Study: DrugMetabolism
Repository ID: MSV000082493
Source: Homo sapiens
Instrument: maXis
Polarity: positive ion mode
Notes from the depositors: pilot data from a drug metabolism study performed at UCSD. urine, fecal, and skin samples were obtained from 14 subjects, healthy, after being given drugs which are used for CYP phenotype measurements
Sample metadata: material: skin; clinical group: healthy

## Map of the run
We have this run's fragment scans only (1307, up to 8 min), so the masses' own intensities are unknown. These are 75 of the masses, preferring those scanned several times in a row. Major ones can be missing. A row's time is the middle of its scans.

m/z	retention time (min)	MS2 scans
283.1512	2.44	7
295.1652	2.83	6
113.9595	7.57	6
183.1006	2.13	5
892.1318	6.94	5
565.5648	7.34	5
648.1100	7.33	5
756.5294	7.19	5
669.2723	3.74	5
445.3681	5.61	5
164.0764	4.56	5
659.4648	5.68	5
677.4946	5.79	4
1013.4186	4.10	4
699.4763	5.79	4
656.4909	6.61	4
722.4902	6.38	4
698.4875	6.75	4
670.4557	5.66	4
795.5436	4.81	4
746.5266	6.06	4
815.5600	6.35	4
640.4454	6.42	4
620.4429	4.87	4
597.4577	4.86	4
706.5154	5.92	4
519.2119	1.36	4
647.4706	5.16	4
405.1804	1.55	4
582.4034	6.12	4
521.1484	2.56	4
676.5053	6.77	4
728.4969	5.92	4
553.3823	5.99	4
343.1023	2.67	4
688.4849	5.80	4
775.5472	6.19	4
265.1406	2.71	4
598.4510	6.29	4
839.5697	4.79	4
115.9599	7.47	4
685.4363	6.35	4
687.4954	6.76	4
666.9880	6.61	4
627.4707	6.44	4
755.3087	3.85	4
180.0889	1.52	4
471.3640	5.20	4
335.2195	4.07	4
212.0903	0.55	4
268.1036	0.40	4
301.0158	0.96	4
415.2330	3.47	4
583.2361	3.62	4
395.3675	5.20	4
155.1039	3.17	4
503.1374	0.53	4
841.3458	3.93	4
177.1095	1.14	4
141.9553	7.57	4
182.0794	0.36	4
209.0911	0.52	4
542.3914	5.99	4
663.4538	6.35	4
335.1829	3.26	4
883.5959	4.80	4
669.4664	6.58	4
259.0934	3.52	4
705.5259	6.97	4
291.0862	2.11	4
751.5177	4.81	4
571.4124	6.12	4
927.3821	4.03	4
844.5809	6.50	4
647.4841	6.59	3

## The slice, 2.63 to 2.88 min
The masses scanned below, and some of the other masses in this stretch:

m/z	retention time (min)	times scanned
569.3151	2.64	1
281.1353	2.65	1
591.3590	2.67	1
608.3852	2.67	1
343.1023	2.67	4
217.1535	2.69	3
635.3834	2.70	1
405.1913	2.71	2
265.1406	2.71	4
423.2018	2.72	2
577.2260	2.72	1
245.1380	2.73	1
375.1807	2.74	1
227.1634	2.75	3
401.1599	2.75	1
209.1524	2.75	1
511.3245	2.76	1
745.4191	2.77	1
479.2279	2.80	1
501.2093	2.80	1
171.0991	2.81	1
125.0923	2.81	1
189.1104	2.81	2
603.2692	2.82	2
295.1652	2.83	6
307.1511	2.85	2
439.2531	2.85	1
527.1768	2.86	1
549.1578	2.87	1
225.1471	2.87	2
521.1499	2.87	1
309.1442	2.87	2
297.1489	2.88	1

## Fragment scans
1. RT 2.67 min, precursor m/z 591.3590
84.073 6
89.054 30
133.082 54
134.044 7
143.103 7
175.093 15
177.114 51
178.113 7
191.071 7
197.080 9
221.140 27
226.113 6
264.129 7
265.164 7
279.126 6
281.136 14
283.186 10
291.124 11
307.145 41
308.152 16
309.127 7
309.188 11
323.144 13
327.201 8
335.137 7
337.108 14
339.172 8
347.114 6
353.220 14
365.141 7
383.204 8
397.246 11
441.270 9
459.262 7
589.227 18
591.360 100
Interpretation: Best ion formula, uncertain: C26H55O14+. This scan alone may not settle the call.

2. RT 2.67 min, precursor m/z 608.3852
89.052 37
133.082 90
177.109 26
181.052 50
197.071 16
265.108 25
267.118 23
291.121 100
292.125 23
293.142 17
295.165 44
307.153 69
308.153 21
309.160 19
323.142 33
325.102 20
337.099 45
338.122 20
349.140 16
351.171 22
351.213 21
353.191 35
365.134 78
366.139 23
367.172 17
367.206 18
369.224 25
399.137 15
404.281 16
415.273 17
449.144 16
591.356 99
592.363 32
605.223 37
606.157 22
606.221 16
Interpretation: Neutral losses: NH3 to 591.356. Candidate ion formulas, none certain: C32H54N3O8+, score 0.10.

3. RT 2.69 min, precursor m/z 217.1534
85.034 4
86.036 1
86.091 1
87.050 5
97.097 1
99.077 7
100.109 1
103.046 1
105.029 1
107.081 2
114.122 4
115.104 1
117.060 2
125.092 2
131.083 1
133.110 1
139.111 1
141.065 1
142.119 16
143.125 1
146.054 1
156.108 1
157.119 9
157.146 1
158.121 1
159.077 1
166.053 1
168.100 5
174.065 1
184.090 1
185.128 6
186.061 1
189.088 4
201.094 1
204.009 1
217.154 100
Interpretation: Ion C10H21N2O3+, likely [M+H]+ of C10H20N2O3; structure open.

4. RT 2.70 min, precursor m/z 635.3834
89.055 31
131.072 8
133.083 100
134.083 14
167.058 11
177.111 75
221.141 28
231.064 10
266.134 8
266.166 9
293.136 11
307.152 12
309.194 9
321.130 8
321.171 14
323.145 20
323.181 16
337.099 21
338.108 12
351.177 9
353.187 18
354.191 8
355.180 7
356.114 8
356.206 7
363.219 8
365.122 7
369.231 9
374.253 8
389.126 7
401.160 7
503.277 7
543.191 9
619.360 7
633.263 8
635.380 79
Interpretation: Best ion formula, uncertain: C28H59O15+. This scan alone may not settle the call.

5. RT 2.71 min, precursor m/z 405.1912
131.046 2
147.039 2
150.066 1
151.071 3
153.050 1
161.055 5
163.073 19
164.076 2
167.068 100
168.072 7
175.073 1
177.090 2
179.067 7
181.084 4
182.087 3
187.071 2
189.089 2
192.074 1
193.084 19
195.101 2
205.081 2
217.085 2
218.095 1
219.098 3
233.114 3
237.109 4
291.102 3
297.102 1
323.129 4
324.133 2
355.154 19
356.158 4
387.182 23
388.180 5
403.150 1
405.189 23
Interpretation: Ion C22H29O7+, likely [M+H]+ of C22H28O7; structure open. Confidence 0.84.
Peak assignments: 163.073 C10H11O2+; 167.068 C9H11O3+; 181.084 C10H13O3+; 193.084 C11H13O3+; 237.109 C13H17O4+; 323.129 C20H19O4+; 355.154 C21H23O5+; 387.182 C22H27O6+ loss of H2O; 405.189 C22H29O7+ (precursor)
Chance of each structure: 5,5'-Dimethoxysecoisolariciresinol, COc1cc(CC(CO)C(CO)Cc2cc(OC)c(O)c(OC)c2)cc(OC)c1O as [M+H-H2O]+ 0.08; COc1cc(CC2COCC2Cc2cc(OC)c(O)c(OC)c2)cc(OC)c1O as [M+H]+ (in silico) 0.07; COc1cc(CCC(=O)CC(O)CCc2cc(OC)c(O)c(OC)c2)ccc1O as [M+H]+ 0.04; COc1cc(CCC2CC(O)CC(c3cc(OC)c(O)c(OC)c3)O2)ccc1O as [M+H]+ 0.04; not listed 0.77

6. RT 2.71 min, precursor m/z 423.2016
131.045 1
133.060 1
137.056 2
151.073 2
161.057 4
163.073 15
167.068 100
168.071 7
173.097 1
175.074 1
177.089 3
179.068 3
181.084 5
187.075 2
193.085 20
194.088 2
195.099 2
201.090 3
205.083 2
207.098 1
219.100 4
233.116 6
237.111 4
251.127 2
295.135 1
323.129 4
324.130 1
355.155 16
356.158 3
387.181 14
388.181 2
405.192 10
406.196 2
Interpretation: Tentatively 5,5'-Dimethoxysecoisolariciresinol, COc1cc(CC(CO)C(CO)Cc2cc(OC)c(O)c(OC)c2)cc(OC)c1O (C22H30O8, [M+H]+). Confidence 0.58. Class: Dibenzylbutane lignans.
Peak assignments: 163.073 C10H11O2+; 167.068 C9H11O3+; 181.084 C10H13O3+; 193.085 C11H13O3+; 219.100 C13H15O3+; 233.116 C14H17O3+; 237.111 C13H17O4+; 355.155 C21H23O5+; 387.181 C22H27O6+ loss of 2 H2O; 405.192 C22H29O7+ loss of H2O
Chance of each structure for C22H30O8 [M+H]+: 5,5'-Dimethoxysecoisolariciresinol, COc1cc(CC(CO)C(CO)Cc2cc(OC)c(O)c(OC)c2)cc(OC)c1O 0.58; not listed 0.42

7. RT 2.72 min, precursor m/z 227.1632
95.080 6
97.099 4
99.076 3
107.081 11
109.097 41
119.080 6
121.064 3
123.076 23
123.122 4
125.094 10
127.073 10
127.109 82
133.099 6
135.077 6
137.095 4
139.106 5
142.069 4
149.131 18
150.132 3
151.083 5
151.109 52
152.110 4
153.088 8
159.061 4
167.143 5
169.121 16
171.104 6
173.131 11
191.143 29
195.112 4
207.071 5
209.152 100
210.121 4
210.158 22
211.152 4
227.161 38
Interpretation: Ion C13H23O3+, likely [M+H]+ of C13H22O3; structure open. This scan alone may not settle the call. Confidence 0.90.
Peak assignments: 125.094 C8H13O+; 133.099 C10H13+; 149.131 C11H17+ loss of C2H6O3; 151.109 C10H15O+ loss of C3H8O2; 167.143 C11H19O+ loss of C2H4O2; 169.121 C10H17O2+ loss of C3H6O; 173.131 C13H17+ loss of 3 H2O; 191.143 C13H19O+ loss of 2 H2O; 209.152 C13H21O2+ loss of H2O; 227.161 C13H23O3+ (precursor)

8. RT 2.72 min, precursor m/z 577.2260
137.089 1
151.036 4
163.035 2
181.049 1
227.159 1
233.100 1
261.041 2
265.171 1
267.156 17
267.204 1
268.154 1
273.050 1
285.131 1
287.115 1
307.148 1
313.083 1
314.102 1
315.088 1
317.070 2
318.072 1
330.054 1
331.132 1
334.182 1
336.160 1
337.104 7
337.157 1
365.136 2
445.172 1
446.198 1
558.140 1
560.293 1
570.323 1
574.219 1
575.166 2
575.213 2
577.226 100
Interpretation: Ion C27H38NaO12+, likely [M+Na]+ of C27H38O12; structure open. Another ion of the same compound would help confirm this. Confidence 0.76.
Peak assignments: 151.036 C6H8NaO3+; 163.035 C7H8NaO3+; 181.049 C9H9O4+; 227.159 C11H24NaO3+; 261.041 C6H13O11+; 317.070 C9H17O12+; 331.132 C13H24NaO8+; 337.104 C18H18NaO5+; 445.172 C20H29O11+; 577.226 C27H38NaO12+ (precursor)

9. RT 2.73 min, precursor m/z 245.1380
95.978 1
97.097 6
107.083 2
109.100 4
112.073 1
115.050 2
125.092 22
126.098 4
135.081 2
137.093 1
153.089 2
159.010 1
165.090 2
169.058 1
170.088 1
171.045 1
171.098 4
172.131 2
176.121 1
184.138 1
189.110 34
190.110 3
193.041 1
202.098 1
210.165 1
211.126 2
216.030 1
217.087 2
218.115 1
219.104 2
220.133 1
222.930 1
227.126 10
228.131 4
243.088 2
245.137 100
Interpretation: Best ion formula, uncertain: C12H21O5+. This scan alone may not settle the call. Confidence 0.90.
Peak assignments: 109.100 C8H13+; 135.081 C9H11O+; 153.089 C9H13O2+ loss of C3H8O3; 165.090 C10H13O2+; 189.110 C9H17O4+ loss of C3H4O; 227.126 C12H19O4+ loss of H2O; 245.137 C12H21O5+ (precursor)

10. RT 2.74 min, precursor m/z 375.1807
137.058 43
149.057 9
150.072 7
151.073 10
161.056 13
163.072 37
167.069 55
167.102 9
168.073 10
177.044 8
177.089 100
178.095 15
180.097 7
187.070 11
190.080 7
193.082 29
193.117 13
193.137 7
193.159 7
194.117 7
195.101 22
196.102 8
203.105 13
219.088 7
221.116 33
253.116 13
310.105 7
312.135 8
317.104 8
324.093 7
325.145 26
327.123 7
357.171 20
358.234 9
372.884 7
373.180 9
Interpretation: Ion C21H27O6+, likely [M+H]+ of C21H26O6; structure open. Confidence 0.84.
Peak assignments: 137.058 C8H9O2+; 151.073 C9H11O2+; 167.069 C9H11O3+; 177.089 C11H13O2+; 193.159 C13H21O+; 195.101 C11H15O3+; 203.105 C13H15O2+; 219.088 C9H15O6+; 221.116 C13H17O3+; 325.145 C20H21O4+; 327.123 C19H19O5+; 357.171 C21H25O5+ loss of H2O
Chance of each structure for C21H26O6 [M+H]+: Hexahydrocurcumin, COc1cc(CCC(=O)CC(O)CCc2ccc(O)c(OC)c2)ccc1O 0.26; COc1cc(CCC(O)CC(=O)CCc2ccc(O)c(CO)c2)ccc1O 0.09; 5-hydroxy-1,7-bis(3-hydroxy-4-methoxyphenyl)heptan-3-one, COc1ccc(CCC(=O)CC(O)CCc2ccc(OC)c(O)c2)cc1O 0.04; not listed 0.61

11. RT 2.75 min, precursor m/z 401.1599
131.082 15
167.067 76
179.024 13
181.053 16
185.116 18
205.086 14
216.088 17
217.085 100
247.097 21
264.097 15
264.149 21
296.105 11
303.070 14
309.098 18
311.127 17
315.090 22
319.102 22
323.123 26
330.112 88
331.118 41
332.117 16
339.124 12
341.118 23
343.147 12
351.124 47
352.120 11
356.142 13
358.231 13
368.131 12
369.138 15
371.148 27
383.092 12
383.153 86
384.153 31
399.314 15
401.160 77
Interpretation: Ion formula C22H25O7+; adduct and structure open. Confidence 0.95.
Peak assignments: 185.116 C10H17O3+; 205.086 C12H13O3+; 217.085 C13H13O3+; 247.097 C14H15O4+; 309.098 C15H17O7+ loss of C7H8; 311.127 C19H19O4+ loss of C3H6O3; 339.124 C20H19O5+ loss of C2H6O2; 351.124 C21H19O5+; 371.148 C21H23O6+ loss of CH2O; 401.160 C22H25O7+ (precursor)

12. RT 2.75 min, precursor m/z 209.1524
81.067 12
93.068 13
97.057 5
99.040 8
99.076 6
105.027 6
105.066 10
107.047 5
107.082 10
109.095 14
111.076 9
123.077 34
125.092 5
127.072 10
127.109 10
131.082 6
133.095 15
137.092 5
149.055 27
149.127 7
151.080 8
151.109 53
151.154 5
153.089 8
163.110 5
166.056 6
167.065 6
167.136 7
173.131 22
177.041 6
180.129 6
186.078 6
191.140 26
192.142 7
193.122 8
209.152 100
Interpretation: Elutes with scan 7, and together they fit one molecule, C13H22O3, as [M+H]+ there and [M+H-H2O]+ here. The ion is then C13H21O2+.

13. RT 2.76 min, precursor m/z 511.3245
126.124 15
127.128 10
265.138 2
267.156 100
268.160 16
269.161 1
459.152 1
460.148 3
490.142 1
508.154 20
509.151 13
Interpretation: Best ion formula, uncertain: C26H48NaO8+. This scan alone may not settle the call. Confidence 0.82.

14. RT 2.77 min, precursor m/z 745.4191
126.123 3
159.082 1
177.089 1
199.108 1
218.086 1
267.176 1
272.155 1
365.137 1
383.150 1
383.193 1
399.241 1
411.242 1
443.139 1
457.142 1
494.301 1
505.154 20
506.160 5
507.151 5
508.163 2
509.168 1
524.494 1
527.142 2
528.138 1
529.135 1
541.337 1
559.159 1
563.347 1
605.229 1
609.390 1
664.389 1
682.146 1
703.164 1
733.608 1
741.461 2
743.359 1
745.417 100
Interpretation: Ion formula C32H66NaO17+; adduct and structure open. Another ion of the same compound would help confirm this.

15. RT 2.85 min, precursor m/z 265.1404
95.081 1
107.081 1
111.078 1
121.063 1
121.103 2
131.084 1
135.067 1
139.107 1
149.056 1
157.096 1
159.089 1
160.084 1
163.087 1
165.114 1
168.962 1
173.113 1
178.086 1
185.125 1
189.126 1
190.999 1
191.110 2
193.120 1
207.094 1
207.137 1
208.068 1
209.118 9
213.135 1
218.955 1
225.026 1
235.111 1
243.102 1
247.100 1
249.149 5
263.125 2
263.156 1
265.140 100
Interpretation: Best ion formula, uncertain: C15H21O4+. This scan alone may not settle the call.

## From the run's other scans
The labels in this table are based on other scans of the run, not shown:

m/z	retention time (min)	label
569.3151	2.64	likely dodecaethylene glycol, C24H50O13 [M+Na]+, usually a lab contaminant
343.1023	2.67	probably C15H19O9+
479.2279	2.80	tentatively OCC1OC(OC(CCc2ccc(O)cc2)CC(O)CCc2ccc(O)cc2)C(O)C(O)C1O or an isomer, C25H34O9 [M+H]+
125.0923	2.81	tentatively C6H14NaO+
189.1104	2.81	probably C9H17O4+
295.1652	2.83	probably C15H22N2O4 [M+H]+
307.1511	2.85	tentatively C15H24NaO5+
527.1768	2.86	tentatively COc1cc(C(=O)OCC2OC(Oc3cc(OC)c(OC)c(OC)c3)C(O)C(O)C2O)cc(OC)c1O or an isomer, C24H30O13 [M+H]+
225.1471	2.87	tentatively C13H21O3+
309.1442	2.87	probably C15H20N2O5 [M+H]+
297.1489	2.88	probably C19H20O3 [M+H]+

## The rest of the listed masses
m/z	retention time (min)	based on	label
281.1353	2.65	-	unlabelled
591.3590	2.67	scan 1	tentatively C26H55O14+, in a PEG-type series, so probably a contaminant
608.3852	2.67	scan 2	unlabelled
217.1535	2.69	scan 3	probably C10H20N2O3 [M+H]+
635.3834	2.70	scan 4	tentatively C28H59O15+, in a PEG-type series, so probably a contaminant
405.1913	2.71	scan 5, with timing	probably [M+H-H2O]+ of the molecule that gives 423.2018 (tentatively 5,5'-Dimethoxysecoisolariciresinol)
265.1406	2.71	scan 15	tentatively C15H21O4+
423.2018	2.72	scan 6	tentatively 5,5'-Dimethoxysecoisolariciresinol, C22H30O8 [M+H]+
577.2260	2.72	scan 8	probably C27H38O12 [M+Na]+
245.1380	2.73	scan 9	tentatively C12H21O5+
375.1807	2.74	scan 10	probably C21H26O6 [M+H]+
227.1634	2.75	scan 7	probably C13H22O3 [M+H]+
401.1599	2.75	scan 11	C22H25O7+
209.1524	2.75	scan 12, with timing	probably [M+H-H2O]+ of the molecule that gives 227.1634 (C13H22O3)
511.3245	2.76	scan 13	tentatively C26H48NaO8+
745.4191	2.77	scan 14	probably C32H66NaO17+
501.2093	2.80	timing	probably [M+Na]+ of the molecule that gives 479.2279 (C25H34O9)
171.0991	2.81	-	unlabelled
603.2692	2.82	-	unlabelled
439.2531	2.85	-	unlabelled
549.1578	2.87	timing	probably [M+Na]+ of the molecule that gives 527.1768 (C24H30O13)
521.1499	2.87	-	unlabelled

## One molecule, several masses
- At 2.72 min, 2 masses probably come from one molecule, tentatively 5,5'-Dimethoxysecoisolariciresinol (C22H30O8): 423.2018 [M+H]+ and 405.1913 [M+H-H2O]+.
- At 2.75 min, 2 masses probably come from one molecule, C13H22O3: 227.1634 [M+H]+ and 209.1524 [M+H-H2O]+.
- At 2.80 min, 2 masses probably come from one molecule, tentatively OCC1OC(OC(CCc2ccc(O)cc2)CC(O)CCc2ccc(O)cc2)C(O)C(O)C1O or an isomer (C25H34O9): 479.2279 [M+H]+ and 501.2093 [M+Na]+.
- At 2.86 min, 2 masses probably come from one molecule, tentatively COc1cc(C(=O)OCC2OC(Oc3cc(OC)c(OC)c(OC)c3)C(O)C(O)C2O)cc(OC)c1O or an isomer (C24H30O13): 527.1768 [M+H]+ and 549.1578 [M+Na]+.